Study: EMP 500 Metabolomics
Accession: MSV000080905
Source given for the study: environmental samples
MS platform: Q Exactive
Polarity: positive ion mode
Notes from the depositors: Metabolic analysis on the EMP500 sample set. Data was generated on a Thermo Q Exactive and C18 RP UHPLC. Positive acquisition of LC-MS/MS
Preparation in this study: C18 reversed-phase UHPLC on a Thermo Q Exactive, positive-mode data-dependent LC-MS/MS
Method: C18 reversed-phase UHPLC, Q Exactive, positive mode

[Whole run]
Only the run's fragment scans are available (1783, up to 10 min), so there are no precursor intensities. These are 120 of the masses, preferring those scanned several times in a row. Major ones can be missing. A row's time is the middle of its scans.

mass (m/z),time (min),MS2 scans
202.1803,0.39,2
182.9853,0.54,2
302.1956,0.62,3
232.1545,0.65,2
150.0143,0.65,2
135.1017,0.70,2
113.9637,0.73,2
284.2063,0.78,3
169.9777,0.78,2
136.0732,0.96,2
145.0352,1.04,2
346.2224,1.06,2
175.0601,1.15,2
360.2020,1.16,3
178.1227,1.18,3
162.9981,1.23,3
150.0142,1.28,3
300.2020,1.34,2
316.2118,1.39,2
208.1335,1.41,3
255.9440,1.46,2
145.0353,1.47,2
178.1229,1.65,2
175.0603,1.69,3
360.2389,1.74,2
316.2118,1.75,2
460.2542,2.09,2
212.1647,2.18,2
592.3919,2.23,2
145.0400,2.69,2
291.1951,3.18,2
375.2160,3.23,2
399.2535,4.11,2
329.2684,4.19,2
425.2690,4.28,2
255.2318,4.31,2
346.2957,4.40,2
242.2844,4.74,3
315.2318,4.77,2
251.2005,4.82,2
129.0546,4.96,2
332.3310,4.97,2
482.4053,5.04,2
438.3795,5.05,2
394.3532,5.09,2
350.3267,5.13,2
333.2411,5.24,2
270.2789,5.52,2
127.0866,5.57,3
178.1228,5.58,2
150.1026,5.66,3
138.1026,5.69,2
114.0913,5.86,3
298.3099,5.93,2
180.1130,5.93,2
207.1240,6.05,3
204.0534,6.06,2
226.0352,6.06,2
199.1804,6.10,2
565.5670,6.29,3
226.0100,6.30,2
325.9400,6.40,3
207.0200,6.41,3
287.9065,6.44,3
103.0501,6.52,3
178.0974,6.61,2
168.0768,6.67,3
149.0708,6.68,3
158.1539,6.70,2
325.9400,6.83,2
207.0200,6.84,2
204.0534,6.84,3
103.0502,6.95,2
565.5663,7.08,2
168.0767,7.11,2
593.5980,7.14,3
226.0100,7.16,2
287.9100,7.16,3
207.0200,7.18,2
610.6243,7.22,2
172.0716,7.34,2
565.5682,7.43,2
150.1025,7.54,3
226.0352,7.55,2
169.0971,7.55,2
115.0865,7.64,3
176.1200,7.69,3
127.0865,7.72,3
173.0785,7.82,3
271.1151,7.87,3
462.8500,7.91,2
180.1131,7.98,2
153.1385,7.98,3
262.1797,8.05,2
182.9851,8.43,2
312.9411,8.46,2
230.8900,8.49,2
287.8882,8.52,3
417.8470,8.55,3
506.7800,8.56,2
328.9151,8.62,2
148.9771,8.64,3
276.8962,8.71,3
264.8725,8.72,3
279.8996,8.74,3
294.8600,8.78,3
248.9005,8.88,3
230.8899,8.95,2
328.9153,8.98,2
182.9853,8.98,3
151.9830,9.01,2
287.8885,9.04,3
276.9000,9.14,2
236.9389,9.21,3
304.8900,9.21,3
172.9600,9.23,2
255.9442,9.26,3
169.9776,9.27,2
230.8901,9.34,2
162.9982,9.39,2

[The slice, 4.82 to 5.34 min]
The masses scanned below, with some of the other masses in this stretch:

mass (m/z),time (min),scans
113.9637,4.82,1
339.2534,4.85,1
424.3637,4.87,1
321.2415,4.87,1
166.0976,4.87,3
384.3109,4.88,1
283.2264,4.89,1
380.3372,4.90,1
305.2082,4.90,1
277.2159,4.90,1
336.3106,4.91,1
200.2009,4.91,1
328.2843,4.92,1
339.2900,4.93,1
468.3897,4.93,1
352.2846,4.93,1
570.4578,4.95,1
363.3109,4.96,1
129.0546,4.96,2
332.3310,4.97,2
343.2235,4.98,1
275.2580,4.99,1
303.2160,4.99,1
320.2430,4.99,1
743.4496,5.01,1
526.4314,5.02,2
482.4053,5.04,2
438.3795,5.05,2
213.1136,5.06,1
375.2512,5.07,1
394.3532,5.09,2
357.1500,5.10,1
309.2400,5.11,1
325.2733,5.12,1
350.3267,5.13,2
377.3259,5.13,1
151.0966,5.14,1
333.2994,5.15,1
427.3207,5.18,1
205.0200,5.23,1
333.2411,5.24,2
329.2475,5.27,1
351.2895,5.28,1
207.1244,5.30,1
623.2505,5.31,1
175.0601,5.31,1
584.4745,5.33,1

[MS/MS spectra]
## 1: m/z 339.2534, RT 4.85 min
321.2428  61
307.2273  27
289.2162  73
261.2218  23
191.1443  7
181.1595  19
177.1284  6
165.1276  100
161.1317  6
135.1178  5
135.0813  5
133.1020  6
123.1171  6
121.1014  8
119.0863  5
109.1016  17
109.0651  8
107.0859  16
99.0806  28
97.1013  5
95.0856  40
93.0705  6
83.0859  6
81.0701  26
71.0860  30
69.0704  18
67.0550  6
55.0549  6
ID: Likely formula C20H34O4 ([M+H]+, ion C20H35O4+).
Annotated peaks:
  321.2428 = C20H33O3+ (H2O lost)
  307.2273 = C19H31O3+ (CH4O lost)
  289.2162 = C19H29O2+
  261.2218 = C18H29O+ (C2H6O3 lost)
  191.1443 = C13H19O+
  181.1595 = C12H21O+
  177.1284 = C12H17O+
  165.1276 = C11H17O+
  161.1317 = C12H17+
  135.1178 = C10H15+
  135.0813 = C9H11O+
  133.1020 = C10H13+
  123.1171 = C9H15+
  121.1014 = C9H13+
  119.0863 = C9H11+
  109.1016 = C8H13+
  109.0651 = C7H9O+
  107.0859 = C8H11+
  99.0806 = C6H11O+
  97.1013 = C7H13+
  95.0856 = C7H11+
  93.0705 = C7H9+
  83.0859 = C6H11+
  81.0701 = C6H9+
  71.0860 = C5H11+
  69.0704 = C5H9+
  67.0550 = C5H7+
  55.0549 = C4H7+

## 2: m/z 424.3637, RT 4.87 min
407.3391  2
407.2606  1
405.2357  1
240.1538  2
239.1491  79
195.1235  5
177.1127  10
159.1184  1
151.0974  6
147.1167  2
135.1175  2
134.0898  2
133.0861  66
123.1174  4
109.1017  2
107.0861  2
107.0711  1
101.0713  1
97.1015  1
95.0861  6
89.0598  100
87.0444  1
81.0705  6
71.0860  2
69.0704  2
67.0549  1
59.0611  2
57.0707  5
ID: [M+NH4]+ of C22H46O6; probably Laureth-5, CCCCCCCCCCCCOCCOCCOCCOCCOCCO or a near isomer. Class: Organooxygen compounds.
Annotated peaks:
  239.1491 = C10H23O6+
  195.1235 = C8H19O5+
  151.0974 = C6H15O4+
  123.1174 = C9H15+
  95.0861 = C7H11+
  81.0705 = C6H9+
  57.0707 = C4H9+

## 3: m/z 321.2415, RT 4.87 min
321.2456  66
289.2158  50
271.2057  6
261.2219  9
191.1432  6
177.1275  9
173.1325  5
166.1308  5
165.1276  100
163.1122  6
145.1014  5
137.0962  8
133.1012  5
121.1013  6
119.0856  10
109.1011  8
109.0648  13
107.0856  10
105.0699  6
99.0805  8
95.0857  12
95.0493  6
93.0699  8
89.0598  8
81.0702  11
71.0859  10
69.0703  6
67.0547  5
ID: Comes out with scan 1, and together they fit one molecule, C20H34O4, as [M+H]+ there and [M+H-H2O]+ here. Going by this scan only: Losses from the precursor: CH4O to 289.2158. Formula candidates: C20H33O3+, score 0.87. If C20H33O3+: assigned ions: 289.2158 C19H29O2+, 271.2057 C19H27O+, 261.2219 C18H29O+, 191.1432 C13H19O+, 177.1275 C12H17O+, 173.1325 C13H17+, 165.1276 C11H17O+, 163.1122 C11H15O+, 145.1014 C11H13+, 137.0962 C9H13O+, 133.1012 C10H13+, 121.1013 C9H13+, 119.0856 C9H11+, 109.1011 C8H13+, 109.0648 C7H9O+, 107.0856 C8H11+, 105.0699 C8H9+, 99.0805 C6H11O+, 95.0857 C7H11+, 95.0493 C6H7O+, 93.0699 C7H9+, 81.0702 C6H9+, 71.0859 C5H11+, 69.0703 C5H9+, 67.0547 C5H7+.

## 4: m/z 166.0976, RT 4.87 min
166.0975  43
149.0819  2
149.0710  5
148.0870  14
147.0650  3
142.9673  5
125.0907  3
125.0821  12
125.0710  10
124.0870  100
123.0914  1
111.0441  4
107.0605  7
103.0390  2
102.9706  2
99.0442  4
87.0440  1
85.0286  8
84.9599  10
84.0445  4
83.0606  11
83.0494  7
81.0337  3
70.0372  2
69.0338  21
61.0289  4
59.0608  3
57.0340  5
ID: Likely formula C8H11N3O ([M+H]+, ion C8H12N3O+).
Ranked candidates for C8H11N3O [M+H]+:
  N-(2,4-diaminophenyl)acetamide, CC(=O)Nc1ccc(N)cc1N (6%)
  CC(=O)Nc1ccc(C)c(N)n1 (in silico) (5%)
  CC(=O)Nc1nc(N)ccc1C (in silico) (4%)
  CC(=O)Nc1cc(C)cc(N)n1 (in silico) (4%)
  none of these (81%)
Annotated peaks:
  166.0975 = C8H12N3O+ (precursor)
  149.0710 = C8H9N2O+ (NH3 lost)
  148.0870 = C8H10N3+ (H2O lost)
  125.0710 = C6H9N2O+ (C2H3N lost)
  124.0870 = C6H10N3+ (C2H2O lost)
  107.0605 = C6H7N2+ (C2H5NO lost)
  83.0606 = C4H7N2+ (C4H5NO lost)
  83.0494 = C5H7O+ (C3H5N3 lost)
  69.0338 = C4H5O+ (C4H7N3 lost)
  57.0340 = C3H5O+

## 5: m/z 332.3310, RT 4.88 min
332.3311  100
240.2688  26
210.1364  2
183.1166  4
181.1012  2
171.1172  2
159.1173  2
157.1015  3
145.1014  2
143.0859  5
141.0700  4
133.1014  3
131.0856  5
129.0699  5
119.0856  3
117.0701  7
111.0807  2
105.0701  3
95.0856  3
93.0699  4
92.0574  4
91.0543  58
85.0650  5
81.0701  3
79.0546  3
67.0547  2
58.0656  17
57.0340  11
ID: [M]+ of C23H42N; probably Benzyl-dimethyl-tetradecylammonium, CCCCCCCCCCCCCC[N+](C)(C)Cc1ccccc1 or a near isomer. Class: Benzene and substituted derivatives.
Annotated peaks:
  332.3311 = C23H42N+ (precursor)
  240.2688 = C16H34N+ (C7H8 lost)
  133.1014 = C10H13+
  131.0856 = C10H11+
  119.0856 = C9H11+
  117.0701 = C9H9+
  105.0701 = C8H9+
  95.0856 = C7H11+
  93.0699 = C7H9+
  91.0543 = C7H7+
  81.0701 = C6H9+
  79.0546 = C6H7+
  67.0547 = C5H7+
  58.0656 = C3H8N+

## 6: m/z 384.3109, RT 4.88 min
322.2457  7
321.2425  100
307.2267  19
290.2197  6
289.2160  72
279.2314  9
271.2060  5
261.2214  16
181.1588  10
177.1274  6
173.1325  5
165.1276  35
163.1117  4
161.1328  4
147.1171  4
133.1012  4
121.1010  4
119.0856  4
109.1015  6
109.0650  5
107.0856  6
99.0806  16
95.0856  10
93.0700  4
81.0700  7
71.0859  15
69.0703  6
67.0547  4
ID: Likely formula C22H38O4 ([M+NH4]+, ion C22H42NO4+).
Annotated peaks:
  321.2425 = C20H33O3+
  307.2267 = C19H31O3+
  289.2160 = C19H29O2+
  279.2314 = C18H31O2+
  271.2060 = C19H27O+
  181.1588 = C12H21O+
  177.1274 = C12H17O+
  173.1325 = C13H17+
  165.1276 = C11H17O+
  163.1117 = C11H15O+
  161.1328 = C12H17+
  119.0856 = C9H11+
  109.1015 = C8H13+
  109.0650 = C7H9O+
  107.0856 = C8H11+
  99.0806 = C6H11O+
  95.0856 = C7H11+
  93.0700 = C7H9+
  81.0700 = C6H9+
  71.0859 = C5H11+
  69.0703 = C5H9+
  67.0547 = C5H7+

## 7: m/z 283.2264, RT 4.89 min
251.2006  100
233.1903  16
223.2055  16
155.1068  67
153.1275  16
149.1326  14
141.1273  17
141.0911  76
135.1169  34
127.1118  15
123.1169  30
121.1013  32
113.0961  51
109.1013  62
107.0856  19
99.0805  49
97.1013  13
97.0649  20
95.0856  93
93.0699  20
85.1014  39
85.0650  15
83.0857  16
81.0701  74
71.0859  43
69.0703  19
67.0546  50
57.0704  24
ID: A weak lead: FA 16:2;O methyl ester, C17H30O3, [M+H]+.
Annotated peaks:
  251.2006 = C16H27O2+ (CH4O lost)
  233.1903 = C16H25O+
  223.2055 = C15H27O+ (C2H4O2 lost)
  155.1068 = C9H15O2+
  153.1275 = C10H17O+
  149.1326 = C11H17+
  141.1273 = C9H17O+
  141.0911 = C8H13O2+
  135.1169 = C10H15+
  127.1118 = C8H15O+
  123.1169 = C9H15+
  121.1013 = C9H13+
  113.0961 = C7H13O+
  109.1013 = C8H13+
  107.0856 = C8H11+
  99.0805 = C6H11O+
  97.1013 = C7H13+
  97.0649 = C6H9O+
  95.0856 = C7H11+
  93.0699 = C7H9+
  85.1014 = C6H13+
  85.0650 = C5H9O+
  83.0857 = C6H11+
  81.0701 = C6H9+
  71.0859 = C5H11+
  69.0703 = C5H9+
  67.0546 = C5H7+
  57.0704 = C4H9+

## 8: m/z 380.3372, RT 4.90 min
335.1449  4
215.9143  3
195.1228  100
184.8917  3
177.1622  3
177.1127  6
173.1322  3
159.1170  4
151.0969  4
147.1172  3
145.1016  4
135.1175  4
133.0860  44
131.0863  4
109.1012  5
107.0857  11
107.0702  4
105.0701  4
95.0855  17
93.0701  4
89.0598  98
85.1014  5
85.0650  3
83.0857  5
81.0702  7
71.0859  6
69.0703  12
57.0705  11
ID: Tentatively 3,6,9,12-Tetraoxatetracosan-1-ol, CCCCCCCCCCCCOCCOCCOCCOCCO or a related isomer (C20H42O5, [M+NH4]+). Class: Organooxygen compounds.
Annotated peaks:
  195.1228 = C8H19O5+
  159.1170 = C12H15+
  135.1175 = C10H15+
  131.0863 = C10H11+
  109.1012 = C8H13+
  107.0857 = C8H11+
  107.0702 = C4H11O3+
  105.0701 = C8H9+
  95.0855 = C7H11+
  85.1014 = C6H13+
  83.0857 = C6H11+
  81.0702 = C6H9+
  71.0859 = C5H11+
  69.0703 = C5H9+
  57.0705 = C4H9+

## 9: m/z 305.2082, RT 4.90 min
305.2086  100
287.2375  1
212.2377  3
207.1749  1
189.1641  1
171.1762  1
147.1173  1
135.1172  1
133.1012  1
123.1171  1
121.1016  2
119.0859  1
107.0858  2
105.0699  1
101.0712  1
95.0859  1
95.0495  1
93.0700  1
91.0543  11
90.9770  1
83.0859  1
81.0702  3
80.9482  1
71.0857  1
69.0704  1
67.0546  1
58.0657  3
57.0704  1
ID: Comes out with scan 7, and the two masses fit one molecule, C17H30O3, as [M+H]+ there and [M+Na]+ here. From this scan alone: Low-mass fragments fit 135.1172 C10H15+, 123.1171 C9H15+, 121.1016 C9H13+, 107.0858 C8H11+, 105.0699 C8H9+, 101.0712 C4H9N2O+, 95.0859 C7H11+, 95.0495 C6H7O+, 93.0700 C7H9+, 91.0543 C7H7+, 83.0859 C6H11+, 81.0702 C6H9+, 71.0857 C5H11+, 69.0704 C5H9+, 67.0546 C5H7+, 58.0657 C3H8N+, 57.0704 C4H9+. Formula candidates: C15H25N6O+, score 0.08.

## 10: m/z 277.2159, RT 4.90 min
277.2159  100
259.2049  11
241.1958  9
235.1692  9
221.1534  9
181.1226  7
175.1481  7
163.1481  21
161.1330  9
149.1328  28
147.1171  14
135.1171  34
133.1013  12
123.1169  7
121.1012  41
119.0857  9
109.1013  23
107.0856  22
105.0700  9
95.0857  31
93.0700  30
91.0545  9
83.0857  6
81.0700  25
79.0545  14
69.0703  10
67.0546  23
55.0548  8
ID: [M+H-H2O]+ of FA 18:3;O, C18H30O3; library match, given at the level the spectrum supports. Compound class: fatty acid.
Annotated peaks:
  277.2159 = C18H29O2+ (precursor)
  259.2049 = C18H27O+ (H2O lost)
  241.1958 = C18H25+ (2 H2O lost)
  235.1692 = C15H23O2+ (C3H6 lost)
  221.1534 = C14H21O2+ (C4H8 lost)
  181.1226 = C11H17O2+ (C7H12 lost)
  175.1481 = C13H19+
  163.1481 = C12H19+
  161.1330 = C12H17+
  149.1328 = C11H17+
  147.1171 = C11H15+
  135.1171 = C10H15+
  133.1013 = C10H13+
  123.1169 = C9H15+
  121.1012 = C9H13+
  119.0857 = C9H11+
  109.1013 = C8H13+
  107.0856 = C8H11+
  105.0700 = C8H9+
  95.0857 = C7H11+
  93.0700 = C7H9+
  91.0545 = C7H7+
  83.0857 = C6H11+
  81.0700 = C6H9+
  79.0545 = C6H7+

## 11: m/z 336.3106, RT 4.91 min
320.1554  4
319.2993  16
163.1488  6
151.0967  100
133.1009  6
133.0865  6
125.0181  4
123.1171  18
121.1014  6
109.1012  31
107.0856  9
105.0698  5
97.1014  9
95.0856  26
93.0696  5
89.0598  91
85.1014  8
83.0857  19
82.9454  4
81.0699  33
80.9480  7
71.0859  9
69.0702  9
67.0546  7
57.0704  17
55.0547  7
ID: [M+NH4]+ of C18H38O4; probably Triethylene Glycol Monododecyl Ether, CCCCCCCCCCCCOCCOCCOCCO or a near isomer.
Annotated peaks:
  163.1488 = C12H19+
  151.0967 = C6H15O4+
  133.1009 = C10H13+
  123.1171 = C9H15+
  121.1014 = C9H13+
  109.1012 = C8H13+
  107.0856 = C8H11+
  105.0698 = C8H9+
  97.1014 = C7H13+
  95.0856 = C7H11+
  93.0696 = C7H9+
  85.1014 = C6H13+
  83.0857 = C6H11+
  81.0699 = C6H9+
  71.0859 = C5H11+
  69.0702 = C5H9+
  67.0546 = C5H7+
  57.0704 = C4H9+
  55.0547 = C4H7+

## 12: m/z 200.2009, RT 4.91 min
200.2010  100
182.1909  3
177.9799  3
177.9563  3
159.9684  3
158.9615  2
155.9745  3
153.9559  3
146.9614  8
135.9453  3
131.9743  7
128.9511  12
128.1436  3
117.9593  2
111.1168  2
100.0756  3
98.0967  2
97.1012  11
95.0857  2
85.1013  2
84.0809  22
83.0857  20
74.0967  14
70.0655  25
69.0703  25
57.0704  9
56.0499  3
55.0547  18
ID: The ion is C12H26NO+.
Annotated peaks:
  200.2010 = C12H26NO+ (precursor)
  182.1909 = C12H24N+ (H2O lost)
  128.1436 = C8H18N+ (C4H8O lost)
  111.1168 = C8H15+ (C4H11NO lost)
  100.0756 = C5H10NO+
  98.0967 = C6H12N+
  97.1012 = C7H13+
  95.0857 = C7H11+
  85.1013 = C6H13+
  84.0809 = C5H10N+
  83.0857 = C6H11+
  74.0967 = C4H12N+
  70.0655 = C4H8N+
  69.0703 = C5H9+
  57.0704 = C4H9+
  56.0499 = C3H6N+
  55.0547 = C4H7+

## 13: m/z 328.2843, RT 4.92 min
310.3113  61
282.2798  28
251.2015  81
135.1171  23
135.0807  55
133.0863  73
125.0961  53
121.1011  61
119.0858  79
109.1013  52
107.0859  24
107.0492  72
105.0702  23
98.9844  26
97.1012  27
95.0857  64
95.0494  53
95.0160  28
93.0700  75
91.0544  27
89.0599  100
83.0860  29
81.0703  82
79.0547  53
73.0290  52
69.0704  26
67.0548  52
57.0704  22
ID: The ion is C19H38NO3+.
Annotated peaks:
  282.2798 = C18H36NO+ (CH2O2 lost)
  251.2015 = C16H27O2+
  135.1171 = C10H15+
  135.0807 = C9H11O+
  125.0961 = C8H13O+
  121.1011 = C9H13+
  119.0858 = C9H11+
  109.1013 = C8H13+
  107.0859 = C8H11+
  107.0492 = C7H7O+
  105.0702 = C8H9+
  97.1012 = C7H13+
  95.0857 = C7H11+
  95.0494 = C6H7O+
  93.0700 = C7H9+
  91.0544 = C7H7+
  83.0860 = C6H11+
  81.0703 = C6H9+
  79.0547 = C6H7+
  73.0290 = C3H5O2+
  69.0704 = C5H9+
  67.0548 = C5H7+
  57.0704 = C4H9+

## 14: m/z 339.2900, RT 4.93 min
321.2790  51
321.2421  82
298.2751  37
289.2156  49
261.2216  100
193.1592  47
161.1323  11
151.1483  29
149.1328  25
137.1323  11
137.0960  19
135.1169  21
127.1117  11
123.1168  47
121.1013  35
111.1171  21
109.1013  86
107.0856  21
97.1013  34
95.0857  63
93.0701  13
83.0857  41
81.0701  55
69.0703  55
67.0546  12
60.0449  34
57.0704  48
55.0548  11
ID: Likely formula C21H38O3 ([M+H]+, ion C21H39O3+).
Annotated peaks:
  321.2790 = C21H37O2+ (H2O lost)
  261.2216 = C18H29O+
  193.1592 = C13H21O+
  161.1323 = C12H17+
  151.1483 = C11H19+
  149.1328 = C11H17+
  137.1323 = C10H17+
  137.0960 = C9H13O+
  135.1169 = C10H15+
  127.1117 = C8H15O+
  123.1168 = C9H15+
  121.1013 = C9H13+
  111.1171 = C8H15+
  109.1013 = C8H13+
  107.0856 = C8H11+
  97.1013 = C7H13+
  95.0857 = C7H11+
  93.0701 = C7H9+
  83.0857 = C6H11+
  81.0701 = C6H9+
  69.0703 = C5H9+
  67.0546 = C5H7+
  57.0704 = C4H9+
  55.0548 = C4H7+

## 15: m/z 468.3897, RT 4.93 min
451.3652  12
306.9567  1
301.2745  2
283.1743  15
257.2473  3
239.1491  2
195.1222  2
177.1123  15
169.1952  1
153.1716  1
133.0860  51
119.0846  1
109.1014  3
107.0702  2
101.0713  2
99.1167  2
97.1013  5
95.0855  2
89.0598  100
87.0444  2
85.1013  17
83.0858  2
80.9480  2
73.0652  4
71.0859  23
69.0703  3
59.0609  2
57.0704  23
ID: Tentatively Hexaethylene glycol monododecyl ether, CCCCCCCCCCCCOCCOCCOCCOCCOCCOCCO or a related isomer (C24H50O7, [M+NH4]+). Class: Organooxygen compounds.
Annotated peaks:
  451.3652 = C24H51O7+ (NH3 lost)
  283.1743 = C12H27O7+
  97.1013 = C7H13+
  85.1013 = C6H13+
  73.0652 = C4H9O+
  71.0859 = C5H11+
  57.0704 = C4H9+

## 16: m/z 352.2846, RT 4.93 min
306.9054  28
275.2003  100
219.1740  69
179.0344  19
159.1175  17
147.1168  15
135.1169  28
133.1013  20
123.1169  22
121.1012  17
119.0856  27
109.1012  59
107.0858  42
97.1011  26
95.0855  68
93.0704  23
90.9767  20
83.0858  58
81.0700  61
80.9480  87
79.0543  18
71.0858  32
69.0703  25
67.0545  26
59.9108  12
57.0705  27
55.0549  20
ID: Likely formula C21H34O3 ([M+NH4]+, ion C21H38NO3+).
Annotated peaks:
  275.2003 = C18H27O2+
  219.1740 = C15H23O+
  159.1175 = C12H15+
  147.1168 = C11H15+
  135.1169 = C10H15+
  133.1013 = C10H13+
  123.1169 = C9H15+
  121.1012 = C9H13+
  119.0856 = C9H11+
  109.1012 = C8H13+
  107.0858 = C8H11+
  97.1011 = C7H13+
  95.0855 = C7H11+
  93.0704 = C7H9+
  83.0858 = C6H11+
  81.0700 = C6H9+
  79.0543 = C6H7+
  71.0858 = C5H11+
  69.0703 = C5H9+
  67.0545 = C5H7+
  57.0705 = C4H9+
  55.0549 = C4H7+

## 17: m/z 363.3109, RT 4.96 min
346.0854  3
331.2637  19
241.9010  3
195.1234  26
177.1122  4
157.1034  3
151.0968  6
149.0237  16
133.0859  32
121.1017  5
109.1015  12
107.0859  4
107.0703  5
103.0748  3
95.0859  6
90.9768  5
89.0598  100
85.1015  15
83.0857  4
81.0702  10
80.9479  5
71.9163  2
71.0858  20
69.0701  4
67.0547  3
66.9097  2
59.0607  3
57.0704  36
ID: Appears at about the same time as scan 8, and the two masses fit one molecule, C20H42O5, as [M+NH4]+ there and [M+H]+ here. C20H42O5, [M+H]+: 3,6,9,12-Tetraoxatetracosan-1-ol or an isomer (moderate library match). CCCCCCCCCCCCOCCOCCOCCOCCO Branching and double-bond position are not determined by this spectrum.
Annotated peaks:
  195.1234 = C8H19O5+
  151.0968 = C6H15O4+
  107.0703 = C4H11O3+
  85.1015 = C6H13+
  83.0857 = C6H11+
  71.0858 = C5H11+
  69.0701 = C5H9+
  57.0704 = C4H9+

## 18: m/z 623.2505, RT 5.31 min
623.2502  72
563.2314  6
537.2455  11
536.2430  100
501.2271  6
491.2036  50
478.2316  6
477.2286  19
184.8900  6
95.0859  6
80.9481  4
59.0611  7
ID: Ion formula probably C35H35N4O7+. This ion alone may not settle the call.
Annotated peaks:
  623.2502 = C35H35N4O7+ (precursor)
  563.2314 = C33H31N4O5+ (C2H4O2 lost)
  491.2036 = C27H29N3O6+•
  95.0859 = C7H11+
  59.0611 = C2H7N2+

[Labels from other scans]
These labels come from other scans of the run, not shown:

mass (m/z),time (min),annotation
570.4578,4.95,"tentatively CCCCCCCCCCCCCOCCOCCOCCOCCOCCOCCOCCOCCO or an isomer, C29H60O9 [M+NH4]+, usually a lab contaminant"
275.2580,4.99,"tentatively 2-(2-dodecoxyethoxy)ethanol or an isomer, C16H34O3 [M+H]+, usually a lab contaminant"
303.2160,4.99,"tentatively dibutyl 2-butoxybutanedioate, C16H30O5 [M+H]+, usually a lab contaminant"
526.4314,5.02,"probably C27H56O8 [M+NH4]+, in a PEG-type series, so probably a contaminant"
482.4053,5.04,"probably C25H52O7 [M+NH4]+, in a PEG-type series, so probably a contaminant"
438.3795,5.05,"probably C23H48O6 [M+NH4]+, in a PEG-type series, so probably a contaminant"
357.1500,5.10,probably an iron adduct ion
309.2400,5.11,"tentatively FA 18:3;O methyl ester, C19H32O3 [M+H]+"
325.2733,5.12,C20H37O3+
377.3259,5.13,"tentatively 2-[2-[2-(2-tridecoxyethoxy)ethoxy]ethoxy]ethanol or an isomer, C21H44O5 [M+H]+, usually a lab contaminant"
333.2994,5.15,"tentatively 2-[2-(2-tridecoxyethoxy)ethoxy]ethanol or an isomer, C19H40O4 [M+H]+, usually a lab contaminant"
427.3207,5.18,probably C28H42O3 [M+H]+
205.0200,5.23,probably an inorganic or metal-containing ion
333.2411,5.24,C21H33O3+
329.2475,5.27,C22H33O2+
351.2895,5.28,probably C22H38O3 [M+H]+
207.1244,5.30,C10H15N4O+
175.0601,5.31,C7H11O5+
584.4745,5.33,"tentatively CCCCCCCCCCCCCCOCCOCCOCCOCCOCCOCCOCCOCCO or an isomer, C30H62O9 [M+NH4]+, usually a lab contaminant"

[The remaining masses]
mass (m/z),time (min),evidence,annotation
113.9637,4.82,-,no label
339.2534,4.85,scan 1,probably C20H34O4 [M+H]+
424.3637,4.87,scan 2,"likely Laureth-5 or an isomer, C22H46O6 [M+NH4]+, usually a lab contaminant"
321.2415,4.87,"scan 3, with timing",probably [M+H-H2O]+ of the molecule that gives 339.2534 (C20H34O4)
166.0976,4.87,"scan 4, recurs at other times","probably C8H11N3O [M+H]+ (perhaps background, or a peak's tail)"
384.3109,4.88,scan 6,probably C22H38O4 [M+NH4]+
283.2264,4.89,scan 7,"tentatively FA 16:2;O methyl ester, C17H30O3 [M+H]+"
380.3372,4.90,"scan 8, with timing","probably [M+NH4]+ of the molecule that gives 363.3109 (tentatively 3,6,9,12-Tetraoxatetracosan-1-ol or an isomer), usually a lab contaminant"
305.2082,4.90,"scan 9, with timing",probably [M+Na]+ of the molecule that gives 283.2264 (tentatively FA 16:2;O methyl ester)
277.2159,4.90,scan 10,"putatively FA 18:3;O, C18H30O3 [M+H-H2O]+"
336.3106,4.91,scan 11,"likely Triethylene Glycol Monododecyl Ether or an isomer, C18H38O4 [M+NH4]+, usually a lab contaminant"
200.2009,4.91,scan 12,C12H26NO+
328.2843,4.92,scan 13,C19H38NO3+
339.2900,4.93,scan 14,probably C21H38O3 [M+H]+
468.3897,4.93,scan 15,"tentatively Hexaethylene glycol monododecyl ether or an isomer, C24H50O7 [M+NH4]+, usually a lab contaminant"
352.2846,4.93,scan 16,probably C21H34O3 [M+NH4]+
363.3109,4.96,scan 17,"tentatively 3,6,9,12-Tetraoxatetracosan-1-ol or an isomer, C20H42O5 [M+H]+, usually a lab contaminant"
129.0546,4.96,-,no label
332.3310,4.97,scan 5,"likely Benzyl-dimethyl-tetradecylammonium or an isomer, C23H42N [M]+, usually a lab contaminant"
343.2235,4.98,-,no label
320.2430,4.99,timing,"probably [M+NH4]+ of the molecule that gives 303.2160 (tentatively dibutyl 2-butoxybutanedioate), usually a lab contaminant"
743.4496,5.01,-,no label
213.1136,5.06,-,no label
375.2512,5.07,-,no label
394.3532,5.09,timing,"probably [M+NH4]+ of the molecule that gives 377.3259 (C21H44O5), usually a lab contaminant"
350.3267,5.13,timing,"probably [M+NH4]+ of the molecule that gives 333.2994 (tentatively 2-[2-(2-tridecoxyethoxy)ethoxy]ethanol or an isomer), usually a lab contaminant"
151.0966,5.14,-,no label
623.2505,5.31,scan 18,tentatively C35H35N4O7+

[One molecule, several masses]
- At 4.85 min, 2 masses probably come from one molecule, C20H34O4: 339.2534 [M+H]+ and 321.2415 [M+H-H2O]+.
- At 4.89 min, 2 masses probably come from one molecule, tentatively FA 16:2;O methyl ester (C17H30O3): 283.2264 [M+H]+ and 305.2082 [M+Na]+.
- At 4.96 min, 2 masses probably come from one molecule, tentatively 3,6,9,12-Tetraoxatetracosan-1-ol or an isomer (C20H42O5), usually a lab contaminant: 363.3109 [M+H]+ and 380.3372 [M+NH4]+.
- At 4.99 min, 2 masses probably come from one molecule, tentatively dibutyl 2-butoxybutanedioate (C16H30O5), usually a lab contaminant: 303.2160 [M+H]+ and 320.2430 [M+NH4]+.
- At 5.13 min, 2 masses probably come from one molecule, tentatively 2-[2-[2-(2-tridecoxyethoxy)ethoxy]ethoxy]ethanol or an isomer (C21H44O5), usually a lab contaminant: 377.3259 [M+H]+ and 394.3532 [M+NH4]+.
- At 5.15 min, 2 masses probably come from one molecule, tentatively 2-[2-(2-tridecoxyethoxy)ethoxy]ethanol or an isomer (C19H40O4), usually a lab contaminant: 333.2994 [M+H]+ and 350.3267 [M+NH4]+.